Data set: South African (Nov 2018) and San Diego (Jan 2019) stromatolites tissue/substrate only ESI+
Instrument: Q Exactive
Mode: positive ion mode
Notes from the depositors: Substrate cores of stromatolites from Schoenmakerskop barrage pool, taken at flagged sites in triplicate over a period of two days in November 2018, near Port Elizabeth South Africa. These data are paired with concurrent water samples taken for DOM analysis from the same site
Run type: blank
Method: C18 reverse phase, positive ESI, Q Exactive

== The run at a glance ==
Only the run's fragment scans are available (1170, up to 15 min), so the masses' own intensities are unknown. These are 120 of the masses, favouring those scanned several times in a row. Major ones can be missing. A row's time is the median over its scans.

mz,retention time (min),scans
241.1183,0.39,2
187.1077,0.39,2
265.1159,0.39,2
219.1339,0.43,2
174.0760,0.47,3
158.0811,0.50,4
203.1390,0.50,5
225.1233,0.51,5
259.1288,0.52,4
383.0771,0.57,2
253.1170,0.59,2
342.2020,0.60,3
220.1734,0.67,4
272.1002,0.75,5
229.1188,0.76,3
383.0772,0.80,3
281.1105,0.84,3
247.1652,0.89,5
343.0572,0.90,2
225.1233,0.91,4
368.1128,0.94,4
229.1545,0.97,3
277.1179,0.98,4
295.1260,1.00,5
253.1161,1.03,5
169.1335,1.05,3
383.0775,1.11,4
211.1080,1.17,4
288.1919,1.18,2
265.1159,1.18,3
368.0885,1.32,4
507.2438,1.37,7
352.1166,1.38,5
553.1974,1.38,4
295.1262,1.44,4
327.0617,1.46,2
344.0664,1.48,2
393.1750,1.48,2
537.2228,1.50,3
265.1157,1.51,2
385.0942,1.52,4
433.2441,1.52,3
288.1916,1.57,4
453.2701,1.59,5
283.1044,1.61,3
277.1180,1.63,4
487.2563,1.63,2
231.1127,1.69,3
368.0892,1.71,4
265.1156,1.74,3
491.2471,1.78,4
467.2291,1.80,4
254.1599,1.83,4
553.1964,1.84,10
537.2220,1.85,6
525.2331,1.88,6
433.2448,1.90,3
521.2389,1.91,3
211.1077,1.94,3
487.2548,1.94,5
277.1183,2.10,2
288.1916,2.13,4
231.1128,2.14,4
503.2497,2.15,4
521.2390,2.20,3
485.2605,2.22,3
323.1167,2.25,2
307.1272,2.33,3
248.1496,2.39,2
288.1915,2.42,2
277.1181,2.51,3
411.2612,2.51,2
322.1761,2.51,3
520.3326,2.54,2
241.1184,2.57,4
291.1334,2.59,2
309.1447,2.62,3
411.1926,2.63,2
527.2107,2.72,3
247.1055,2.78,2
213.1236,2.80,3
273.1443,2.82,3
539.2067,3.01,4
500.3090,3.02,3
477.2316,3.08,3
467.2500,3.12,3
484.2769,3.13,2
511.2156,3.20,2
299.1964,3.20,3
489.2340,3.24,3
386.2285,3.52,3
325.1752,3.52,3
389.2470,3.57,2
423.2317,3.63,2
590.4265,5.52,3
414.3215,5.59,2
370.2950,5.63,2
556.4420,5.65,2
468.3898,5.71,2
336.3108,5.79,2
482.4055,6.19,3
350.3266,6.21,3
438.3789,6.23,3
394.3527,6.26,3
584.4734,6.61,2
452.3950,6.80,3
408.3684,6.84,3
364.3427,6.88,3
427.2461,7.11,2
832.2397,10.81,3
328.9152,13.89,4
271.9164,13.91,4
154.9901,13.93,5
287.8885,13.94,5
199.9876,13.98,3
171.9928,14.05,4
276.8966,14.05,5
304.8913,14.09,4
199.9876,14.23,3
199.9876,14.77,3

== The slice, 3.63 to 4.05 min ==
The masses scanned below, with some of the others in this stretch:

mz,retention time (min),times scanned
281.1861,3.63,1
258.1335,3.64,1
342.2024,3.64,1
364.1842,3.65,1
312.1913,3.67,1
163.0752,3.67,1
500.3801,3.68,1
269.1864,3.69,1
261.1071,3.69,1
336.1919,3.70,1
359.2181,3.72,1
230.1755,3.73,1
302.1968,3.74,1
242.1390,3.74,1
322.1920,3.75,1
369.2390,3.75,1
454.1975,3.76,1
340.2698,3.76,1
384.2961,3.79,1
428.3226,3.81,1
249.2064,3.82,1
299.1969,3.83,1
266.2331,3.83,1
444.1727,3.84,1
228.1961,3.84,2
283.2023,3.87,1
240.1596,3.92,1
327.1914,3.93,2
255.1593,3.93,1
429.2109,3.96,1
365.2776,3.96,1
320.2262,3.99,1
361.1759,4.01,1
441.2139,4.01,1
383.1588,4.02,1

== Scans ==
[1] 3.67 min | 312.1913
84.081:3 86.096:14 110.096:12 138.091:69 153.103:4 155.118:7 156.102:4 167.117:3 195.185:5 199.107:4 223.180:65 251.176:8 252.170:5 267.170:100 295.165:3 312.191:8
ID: C15H26N3O4+; most likely C15H25N3O4 as [M+H]+. No structure assigned. (p = 0.72).
Peak assignments:
- m/z 86.096 C5H12N+
- m/z 110.096 C7H12N+
- m/z 138.091 C8H12NO+ loss of C7H14N2O3
- m/z 153.103 C8H13N2O+ loss of C7H13NO3
- m/z 155.118 C8H15N2O+ loss of C7H11NO3
- m/z 156.102 C8H14NO2+ loss of C7H12N2O2
- m/z 195.185 C12H23N2+ loss of C3H3NO4
- m/z 199.107 C9H15N2O3+ loss of C6H11NO
- m/z 223.180 C13H23N2O+ loss of C2H3NO3
- m/z 252.170 C13H22N3O2+ loss of C2H4O2
- m/z 267.170 C14H23N2O3+ loss of CH3NO
- m/z 312.191 C15H26N3O4+ precursor

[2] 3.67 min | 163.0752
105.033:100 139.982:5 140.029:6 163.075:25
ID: C10H11O2+; most likely C10H10O2 as [M+H]+. No structure assigned. (p = 0.91).
Peak assignments:
- m/z 105.033 C7H5O+ loss of C3H6O
- m/z 163.075 C10H11O2+ precursor

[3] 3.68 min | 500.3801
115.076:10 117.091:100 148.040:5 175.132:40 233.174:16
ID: Likely PPG (8), CC(O)COC(C)COC(C)COC(C)COC(C)COC(C)COC(C)COC(C)CO (C24H50O9, [M+NH4]+). (p = 0.79). Class: Organooxygen compounds.
Chance of each structure for C24H50O9 [M+NH4]+:
- PPG (8), CC(O)COC(C)COC(C)COC(C)COC(C)COC(C)COC(C)COC(C)CO, p=0.79
- not listed, p=0.21
Peak assignments:
- m/z 115.076 C6H11O2+
- m/z 117.091 C6H13O2+
- m/z 175.132 C9H19O3+
- m/z 233.174 C12H25O4+

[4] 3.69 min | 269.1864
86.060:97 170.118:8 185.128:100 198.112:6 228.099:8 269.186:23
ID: Tentative formulas, best first: C14H25N2O3+ 0.75. Top candidate: [M+H]+ of C14H24N2O3. Assuming C14H25N2O3+: assigned ions: 198.112 C10H16NO3+, 185.128 C9H17N2O2+, 170.118 C9H16NO2+, 86.060 C4H8NO+. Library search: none.

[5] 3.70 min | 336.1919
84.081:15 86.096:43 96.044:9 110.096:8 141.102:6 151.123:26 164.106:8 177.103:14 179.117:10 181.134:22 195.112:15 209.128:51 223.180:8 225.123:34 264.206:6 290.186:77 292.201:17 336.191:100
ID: C17H26N3O4+; most likely C17H25N3O4 as [M+H]+. No structure assigned. (p = 0.84).
Peak assignments:
- m/z 84.081 C5H10N+
- m/z 86.096 C5H12N+
- m/z 96.044 C5H6NO+
- m/z 110.096 C7H12N+
- m/z 141.102 C7H13N2O+ loss of C10H13NO3
- m/z 151.123 C9H15N2+ loss of C8H11NO4
- m/z 164.106 C10H14NO+ loss of C7H12N2O3
- m/z 177.103 C10H13N2O+ loss of C7H13NO3
- m/z 179.117 C10H15N2O+ loss of C7H11NO3
- m/z 181.134 C10H17N2O+ loss of C7H9NO3
- m/z 195.112 C10H15N2O2+ loss of C7H11NO2
- m/z 209.128 C11H17N2O2+ loss of C6H9NO2
- m/z 223.180 C13H23N2O+ loss of C4H3NO3
- m/z 225.123 C11H17N2O3+ loss of C6H9NO
- m/z 264.206 C15H26N3O+ loss of C2O3
- m/z 290.186 C16H24N3O2+ loss of CH2O2
- m/z 292.201 C16H26N3O2+ loss of CO2
- m/z 336.191 C17H26N3O4+ precursor

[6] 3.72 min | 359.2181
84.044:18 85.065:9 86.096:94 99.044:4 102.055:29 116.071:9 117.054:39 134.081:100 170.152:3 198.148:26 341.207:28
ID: Tentative composition C17H31N2O6+. (p = 0.81).
Peak assignments:
- m/z 84.044 C4H6NO+
- m/z 85.065 C5H9O+
- m/z 86.096 C5H12N+
- m/z 102.055 C4H8NO2+
- m/z 116.071 C5H10NO2+
- m/z 117.054 C5H9O3+
- m/z 134.081 C5H12NO3+
- m/z 198.148 C11H20NO2+ loss of C6H11NO4
- m/z 341.207 C17H29N2O5+ loss of H2O

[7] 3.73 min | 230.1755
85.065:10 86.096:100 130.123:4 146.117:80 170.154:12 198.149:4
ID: C12H24NO3+; most likely C12H23NO3 as [M+H]+. No structure assigned. (p = 0.99).
Chance of each structure for C12H23NO3 [M+H]+:
- methyl 4-methyl-2-(pentanoylamino)pentanoate, CCCCC(=O)NC(CC(C)C)C(=O)OC, p=0.10
- not listed, p=0.90
Peak assignments:
- m/z 85.065 C5H9O+ loss of C7H15NO2
- m/z 86.096 C5H12N+ loss of C7H12O3
- m/z 130.123 C7H16NO+ loss of C5H8O2
- m/z 146.117 C7H16NO2+ loss of C5H8O
- m/z 170.154 C10H20NO+ loss of C2H4O2
- m/z 198.149 C11H20NO2+ loss of CH4O

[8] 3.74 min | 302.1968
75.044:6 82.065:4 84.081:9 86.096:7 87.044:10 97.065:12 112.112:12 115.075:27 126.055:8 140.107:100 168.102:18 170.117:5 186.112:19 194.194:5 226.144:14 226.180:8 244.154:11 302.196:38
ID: Tentative composition C15H28NO5+. This scan alone may not settle the call. (p = 0.58).
Peak assignments:
- m/z 75.044 C3H7O2+
- m/z 82.065 C5H8N+
- m/z 84.081 C5H10N+
- m/z 86.096 C5H12N+
- m/z 87.044 C4H7O2+
- m/z 97.065 C6H9O+
- m/z 112.112 C7H14N+ loss of C8H14O5
- m/z 115.075 C6H11O2+ loss of C9H17NO3
- m/z 126.055 C6H8NO2+ loss of C9H20O3
- m/z 140.107 C8H14NO+ loss of C7H14O4
- m/z 168.102 C9H14NO2+ loss of C6H14O3
- m/z 170.117 C9H16NO2+ loss of C6H12O3
- m/z 186.112 C9H16NO3+ loss of C6H12O2
- m/z 226.144 C12H20NO3+ loss of C3H8O2
- m/z 226.180 C13H24NO2+ loss of C2H4O3
- m/z 244.154 C12H22NO4+ loss of C3H6O
- m/z 302.196 C15H28NO5+ precursor

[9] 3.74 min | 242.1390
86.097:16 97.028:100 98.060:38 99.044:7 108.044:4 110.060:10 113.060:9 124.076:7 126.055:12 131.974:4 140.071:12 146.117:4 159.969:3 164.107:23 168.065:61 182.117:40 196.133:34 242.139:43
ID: C12H20NO4+; most likely C12H19NO4 as [M+H]+. No structure assigned. (p = 0.75).
Peak assignments:
- m/z 86.097 C5H12N+ loss of C7H8O4
- m/z 97.028 C5H5O2+ loss of C7H15NO2
- m/z 98.060 C5H8NO+ loss of C7H12O3
- m/z 99.044 C5H7O2+ loss of C7H13NO2
- m/z 110.060 C6H8NO+ loss of C6H12O3
- m/z 113.060 C6H9O2+ loss of C6H11NO2
- m/z 124.076 C7H10NO+ loss of C5H10O3
- m/z 126.055 C6H8NO2+ loss of C6H12O2
- m/z 140.071 C7H10NO2+ loss of C5H10O2
- m/z 146.117 C7H16NO2+ loss of C5H4O2
- m/z 164.107 C10H14NO+ loss of C2H6O3
- m/z 168.065 C8H10NO3+ loss of C4H10O
- m/z 182.117 C10H16NO2+ loss of C2H4O2
- m/z 196.133 C11H18NO2+ loss of CH2O2
- m/z 242.139 C12H20NO4+ precursor

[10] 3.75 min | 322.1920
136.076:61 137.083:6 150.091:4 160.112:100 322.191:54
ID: The ion is C20H24N3O+. (p = 1.00).
Peak assignments:
- m/z 136.076 C8H10NO+ loss of C12H14N2
- m/z 150.091 C9H12NO+ loss of C11H12N2
- m/z 160.112 C11H14N+ loss of C9H10N2O
- m/z 322.191 C20H24N3O+ precursor

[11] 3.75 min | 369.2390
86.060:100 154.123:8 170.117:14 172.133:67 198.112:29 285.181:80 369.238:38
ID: [M+H]+ of C19H32N2O5; a weak lead is Perindopril, CCCC(NC(C)C(=O)N1C(C(=O)O)CC2CCCCC21)C(=O)OCC or something close to it. (p = 0.65). Class: Carboxylic acids and derivatives.
Peak assignments:
- m/z 86.060 C4H8NO+
- m/z 154.123 C9H16NO+
- m/z 170.117 C9H16NO2+ loss of C10H17NO3
- m/z 172.133 C9H18NO2+ loss of C10H15NO3
- m/z 198.112 C10H16NO3+ loss of C9H17NO2
- m/z 285.181 C14H25N2O4+ loss of C5H8O
- m/z 369.238 C19H33N2O5+ precursor

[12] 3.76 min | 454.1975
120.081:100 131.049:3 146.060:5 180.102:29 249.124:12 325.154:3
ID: Tentative formulas, best first: C24H28N3O6+ 0.86. Top candidate: [M+H]+ of C24H27N3O6. Assuming C24H28N3O6+: fragments: 249.124 C13H17N2O3+, 180.102 C10H14NO2+, 146.060 C9H8NO+, 120.081 C8H10N+. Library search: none.

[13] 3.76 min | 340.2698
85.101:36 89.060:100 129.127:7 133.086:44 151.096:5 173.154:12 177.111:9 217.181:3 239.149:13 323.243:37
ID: C16H38NO6+; most likely C16H34O6 as [M+NH4]+. No structure assigned. (p = 0.98).
Peak assignments:
- m/z 85.101 C6H13+
- m/z 89.060 C4H9O2+
- m/z 129.127 C8H17O+
- m/z 133.086 C6H13O3+
- m/z 151.096 C6H15O4+ loss of C10H23NO2
- m/z 173.154 C10H21O2+
- m/z 177.111 C8H17O4+
- m/z 239.149 C10H23O6+ loss of C6H15N
- m/z 323.243 C16H35O6+ loss of NH3

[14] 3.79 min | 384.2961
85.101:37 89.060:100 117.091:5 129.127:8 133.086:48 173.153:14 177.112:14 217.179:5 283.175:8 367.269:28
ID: C18H42NO7+; most likely C18H38O7 as [M+NH4]+. No structure assigned. (p = 0.97).
Chance of each structure for C18H38O7 [M+NH4]+:
- CCCCCCOCCOCCOCCOCCOCCOCCO, p=0.16
- CCC(C)CCOCCOCCOCCOCCOCCOCCO, p=0.10
- CC(C)CCCOCCOCCOCCOCCOCCOCCO (in silico), p=0.04
- not listed, p=0.70
Peak assignments:
- m/z 85.101 C6H13+
- m/z 89.060 C4H9O2+
- m/z 117.091 C6H13O2+
- m/z 129.127 C8H17O+
- m/z 133.086 C6H13O3+
- m/z 173.153 C10H21O2+
- m/z 177.112 C8H17O4+
- m/z 283.175 C12H27O7+ loss of C6H15N
- m/z 367.269 C18H39O7+ loss of NH3

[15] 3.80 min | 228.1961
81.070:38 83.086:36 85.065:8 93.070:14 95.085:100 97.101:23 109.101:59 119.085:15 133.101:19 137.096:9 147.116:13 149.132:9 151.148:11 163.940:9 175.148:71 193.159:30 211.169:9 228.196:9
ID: The ion is C13H26NO2+. (p = 1.00).
Peak assignments:
- m/z 81.070 C6H9+ loss of C7H17NO2
- m/z 83.086 C6H11+ loss of C7H15NO2
- m/z 85.065 C5H9O+ loss of C8H17NO
- m/z 93.070 C7H9+
- m/z 95.085 C7H11+ loss of C6H15NO2
- m/z 97.101 C7H13+ loss of C6H13NO2
- m/z 109.101 C8H13+ loss of C5H13NO2
- m/z 119.085 C9H11+
- m/z 133.101 C10H13+
- m/z 147.116 C11H15+
- m/z 149.132 C11H17+
- m/z 151.148 C11H19+ loss of C2H7NO2
- m/z 175.148 C13H19+ loss of 2 H2O + NH3
- m/z 193.159 C13H21O+ loss of H2O + NH3
- m/z 211.169 C13H23O2+ loss of NH3
- m/z 228.196 C13H26NO2+ precursor

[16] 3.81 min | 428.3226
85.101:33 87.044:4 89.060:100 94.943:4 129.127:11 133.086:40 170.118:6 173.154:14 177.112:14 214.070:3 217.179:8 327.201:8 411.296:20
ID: C20H46NO8+; most likely C20H42O8 as [M+NH4]+. No structure assigned. (p = 0.98). Class: Organooxygen compounds.
Chance of each structure for C20H42O8 [M+NH4]+:
- CCCCCCOCCOCCOCCOCCOCCOCCOCCO, p=0.47
- CCC(C)CCOCCOCCOCCOCCOCCOCCOCCO, p=0.12
- not listed, p=0.41
Peak assignments:
- m/z 85.101 C6H13+
- m/z 89.060 C4H9O2+
- m/z 129.127 C8H17O+
- m/z 133.086 C6H13O3+
- m/z 170.118 C9H16NO2+
- m/z 173.154 C10H21O2+
- m/z 177.112 C8H17O4+
- m/z 217.179 C12H25O3+
- m/z 327.201 C14H31O8+ loss of C6H15N
- m/z 411.296 C20H43O8+ loss of NH3

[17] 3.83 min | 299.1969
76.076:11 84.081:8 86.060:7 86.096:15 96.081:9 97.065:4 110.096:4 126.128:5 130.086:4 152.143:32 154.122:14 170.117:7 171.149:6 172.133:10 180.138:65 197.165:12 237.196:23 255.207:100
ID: C15H27N2O4+; most likely C15H26N2O4 as [M+H]+. No structure assigned. (p = 0.84).
Peak assignments:
- m/z 76.076 C3H10NO+
- m/z 84.081 C5H10N+
- m/z 86.060 C4H8NO+
- m/z 86.096 C5H12N+
- m/z 96.081 C6H10N+
- m/z 97.065 C6H9O+
- m/z 110.096 C7H12N+ loss of C8H15NO4
- m/z 126.128 C8H16N+ loss of C7H11NO4
- m/z 152.143 C10H18N+ loss of C5H9NO4
- m/z 154.122 C9H16NO+ loss of C6H11NO3
- m/z 170.117 C9H16NO2+ loss of C6H11NO2
- m/z 171.149 C9H19N2O+ loss of C6H8O3
- m/z 172.133 C9H18NO2+ loss of C6H9NO2
- m/z 180.138 C11H18NO+ loss of C4H9NO3
- m/z 197.165 C11H21N2O+ loss of C4H6O3
- m/z 237.196 C14H25N2O+ loss of CH2O3
- m/z 255.207 C14H27N2O2+ loss of CO2

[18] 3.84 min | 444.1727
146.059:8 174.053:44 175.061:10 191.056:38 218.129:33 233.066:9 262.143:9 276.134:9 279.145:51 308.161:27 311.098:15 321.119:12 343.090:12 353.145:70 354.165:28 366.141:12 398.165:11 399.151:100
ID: Losses from the precursor: CH3NO to 399.151. No formula scored well. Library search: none.

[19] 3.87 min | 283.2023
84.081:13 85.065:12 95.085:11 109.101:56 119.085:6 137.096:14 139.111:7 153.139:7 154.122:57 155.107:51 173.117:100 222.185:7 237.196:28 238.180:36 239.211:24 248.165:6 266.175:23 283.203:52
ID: Tentative composition C15H27N2O3+. (p = 0.79).
Peak assignments:
- m/z 84.081 C5H10N+ loss of C10H17NO3
- m/z 85.065 C5H9O+ loss of C10H18N2O2
- m/z 95.085 C7H11+ loss of C8H16N2O3
- m/z 109.101 C8H13+ loss of C7H14N2O3
- m/z 119.085 C9H11+ loss of C6H16N2O3
- m/z 137.096 C9H13O+ loss of C6H14N2O2
- m/z 139.111 C9H15O+ loss of C6H12N2O2
- m/z 153.139 C9H17N2+ loss of C6H10O3
- m/z 154.122 C9H16NO+ loss of C6H11NO2
- m/z 155.107 C9H15O2+ loss of C6H12N2O
- m/z 173.117 C9H17O3+ loss of C6H10N2
- m/z 222.185 C14H24NO+ loss of CH3NO2
- m/z 237.196 C14H25N2O+ loss of CH2O2
- m/z 238.180 C14H24NO2+ loss of CH3NO
- m/z 239.211 C14H27N2O+ loss of CO2
- m/z 248.165 C15H22NO2+ loss of H2O + NH3
- m/z 266.175 C15H24NO3+ loss of NH3
- m/z 283.203 C15H27N2O3+ precursor

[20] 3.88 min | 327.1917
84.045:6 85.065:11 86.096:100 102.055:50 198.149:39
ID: Tentative composition C16H27N2O5+. (p = 0.88).
Peak assignments:
- m/z 84.045 C4H6NO+
- m/z 85.065 C5H9O+
- m/z 86.096 C5H12N+
- m/z 102.055 C4H8NO2+
- m/z 198.149 C11H20NO2+ loss of C5H7NO3

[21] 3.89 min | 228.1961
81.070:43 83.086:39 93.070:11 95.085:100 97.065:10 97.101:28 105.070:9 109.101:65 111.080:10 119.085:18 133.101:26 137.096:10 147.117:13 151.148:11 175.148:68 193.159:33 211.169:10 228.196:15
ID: The ion is C13H26NO2+. (p = 1.00). Class: Fatty Acyls.
Peak assignments:
- m/z 81.070 C6H9+ loss of C7H17NO2
- m/z 83.086 C6H11+ loss of C7H15NO2
- m/z 93.070 C7H9+
- m/z 95.085 C7H11+ loss of C6H15NO2
- m/z 97.065 C6H9O+ loss of C7H17NO
- m/z 97.101 C7H13+ loss of C6H13NO2
- m/z 105.070 C8H9+
- m/z 109.101 C8H13+ loss of C5H13NO2
- m/z 111.080 C7H11O+ loss of C6H15NO
- m/z 119.085 C9H11+
- m/z 133.101 C10H13+
- m/z 147.117 C11H15+
- m/z 151.148 C11H19+ loss of C2H7NO2
- m/z 175.148 C13H19+ loss of 2 H2O + NH3
- m/z 193.159 C13H21O+ loss of H2O + NH3
- m/z 211.169 C13H23O2+ loss of NH3
- m/z 228.196 C13H26NO2+ precursor

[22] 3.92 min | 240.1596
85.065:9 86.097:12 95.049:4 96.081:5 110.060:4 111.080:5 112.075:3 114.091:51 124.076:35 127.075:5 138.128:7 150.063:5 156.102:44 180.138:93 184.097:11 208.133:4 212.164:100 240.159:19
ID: The ion is C13H22NO3+. (p = 0.95).
Peak assignments:
- m/z 85.065 C5H9O+ loss of C8H13NO2
- m/z 86.097 C5H12N+ loss of C8H10O3
- m/z 96.081 C6H10N+ loss of C7H12O3
- m/z 111.080 C7H11O+ loss of C6H11NO2
- m/z 114.091 C6H12NO+ loss of C7H10O2
- m/z 124.076 C7H10NO+ loss of C6H12O2
- m/z 127.075 C7H11O2+ loss of C6H11NO
- m/z 138.128 C9H16N+ loss of C4H6O3
- m/z 156.102 C8H14NO2+ loss of C5H8O
- m/z 180.138 C11H18NO+ loss of C2H4O2
- m/z 184.097 C9H14NO3+ loss of C4H8
- m/z 212.164 C12H22NO2+ loss of CO
- m/z 240.159 C13H22NO3+ precursor

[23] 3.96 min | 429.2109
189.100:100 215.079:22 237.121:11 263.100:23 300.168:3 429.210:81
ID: Tentative composition C20H30N4NaO5+. (p = 0.73).
Peak assignments:
- m/z 189.100 C9H14N2NaO+
- m/z 215.079 C10H12N2NaO2+
- m/z 237.121 C10H18N2NaO3+ loss of C10H12N2O2
- m/z 263.100 C11H16N2NaO4+ loss of C9H14N2O
- m/z 429.210 C20H30N4NaO5+ precursor

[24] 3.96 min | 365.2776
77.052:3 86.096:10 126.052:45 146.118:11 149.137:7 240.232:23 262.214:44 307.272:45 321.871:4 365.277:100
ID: [M+Na]+ of C19H38N2O3: Lauramidopropyl betaine, CCCCCCCCCCCC(=O)NCCC[N+](C)(C)CC(=O)[O-], or an isomer much like it. (p = 0.92).
Peak assignments:
- m/z 86.096 C5H12N+
- m/z 126.052 C4H9NNaO2+
- m/z 146.118 C7H16NO2+
- m/z 240.232 C15H30NO+ loss of C4H8NNaO2
- m/z 262.214 C15H29NNaO+ loss of C4H9NO2
- m/z 307.272 C17H36N2NaO+ loss of C2H2O2
- m/z 365.277 C19H38N2NaO3+ precursor

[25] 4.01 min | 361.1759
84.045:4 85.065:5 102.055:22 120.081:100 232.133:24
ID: Tentative composition C19H25N2O5+. (p = 0.73).
Peak assignments:
- m/z 85.065 C5H9O+
- m/z 102.055 C4H8NO2+
- m/z 120.081 C8H10N+
- m/z 232.133 C14H18NO2+ loss of C5H7NO3

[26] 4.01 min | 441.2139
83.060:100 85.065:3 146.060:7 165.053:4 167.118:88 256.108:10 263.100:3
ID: Tentative composition C23H29N4O5+. (p = 0.65).
Peak assignments:
- m/z 83.060 C4H7N2+
- m/z 146.060 C9H8NO+
- m/z 167.118 C9H15N2O+
- m/z 256.108 C14H14N3O2+ loss of C9H15NO3

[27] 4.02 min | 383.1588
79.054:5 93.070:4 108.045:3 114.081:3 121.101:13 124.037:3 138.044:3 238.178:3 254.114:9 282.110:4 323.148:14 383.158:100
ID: Tentative composition C19H24N2NaO5+. Another ion of the same compound would help confirm this. (p = 0.71).
Peak assignments:
- m/z 79.054 C6H7+
- m/z 93.070 C7H9+
- m/z 108.045 C6H6NO+
- m/z 121.101 C9H13+
- m/z 124.037 C4H7NNaO2+
- m/z 254.114 C14H17NNaO2+ loss of C5H7NO3
- m/z 282.110 C15H17NNaO3+ loss of C4H7NO2
- m/z 323.148 C18H22NNaO3+•
- m/z 383.158 C19H24N2NaO5+ precursor

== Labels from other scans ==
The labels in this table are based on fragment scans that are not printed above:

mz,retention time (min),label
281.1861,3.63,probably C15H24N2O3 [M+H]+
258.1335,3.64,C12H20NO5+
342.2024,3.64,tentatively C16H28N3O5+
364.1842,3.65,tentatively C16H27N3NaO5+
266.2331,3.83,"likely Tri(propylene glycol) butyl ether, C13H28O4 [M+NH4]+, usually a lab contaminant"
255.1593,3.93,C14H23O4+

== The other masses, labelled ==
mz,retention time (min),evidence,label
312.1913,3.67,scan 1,probably C15H25N3O4 [M+H]+
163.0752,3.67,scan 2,probably C10H10O2 [M+H]+
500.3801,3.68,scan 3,"likely PPG (8), C24H50O9 [M+NH4]+, usually a lab contaminant"
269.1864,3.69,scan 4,no label
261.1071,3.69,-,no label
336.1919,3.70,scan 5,probably C17H25N3O4 [M+H]+
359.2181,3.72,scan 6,tentatively C17H31N2O6+
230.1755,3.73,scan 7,probably C12H23NO3 [M+H]+
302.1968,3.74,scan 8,tentatively C15H28NO5+
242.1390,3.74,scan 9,probably C12H19NO4 [M+H]+
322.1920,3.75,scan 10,C20H24N3O+
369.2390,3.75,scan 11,"tentatively Perindopril or an isomer, C19H32N2O5 [M+H]+"
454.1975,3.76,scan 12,no label
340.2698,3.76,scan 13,probably C16H34O6 [M+NH4]+
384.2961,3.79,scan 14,probably C18H38O7 [M+NH4]+
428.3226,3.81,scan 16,probably C20H42O8 [M+NH4]+
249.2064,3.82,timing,"probably [M+H]+ of the molecule that gives 266.2331 (likely Tri(propylene glycol) butyl ether), usually a lab contaminant"
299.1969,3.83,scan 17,probably C15H26N2O4 [M+H]+
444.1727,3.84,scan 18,no label
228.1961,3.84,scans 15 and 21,C13H26NO2+
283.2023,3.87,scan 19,tentatively C15H27N2O3+
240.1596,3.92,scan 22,C13H22NO3+
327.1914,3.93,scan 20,tentatively C16H27N2O5+
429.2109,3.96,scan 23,tentatively C20H30N4NaO5+
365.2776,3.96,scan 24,"Lauramidopropyl betaine or an isomer, C19H38N2O3 [M+Na]+, usually a lab contaminant"
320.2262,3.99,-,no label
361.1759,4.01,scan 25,tentatively C19H25N2O5+
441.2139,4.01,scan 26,tentatively C23H29N4O5+
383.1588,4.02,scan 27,tentatively C19H24N2NaO5+

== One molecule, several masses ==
- At 3.83 min, 2 masses probably come from one molecule, likely Tri(propylene glycol) butyl ether (C13H28O4), usually a lab contaminant: 266.2331 [M+NH4]+ and 249.2064 [M+H]+.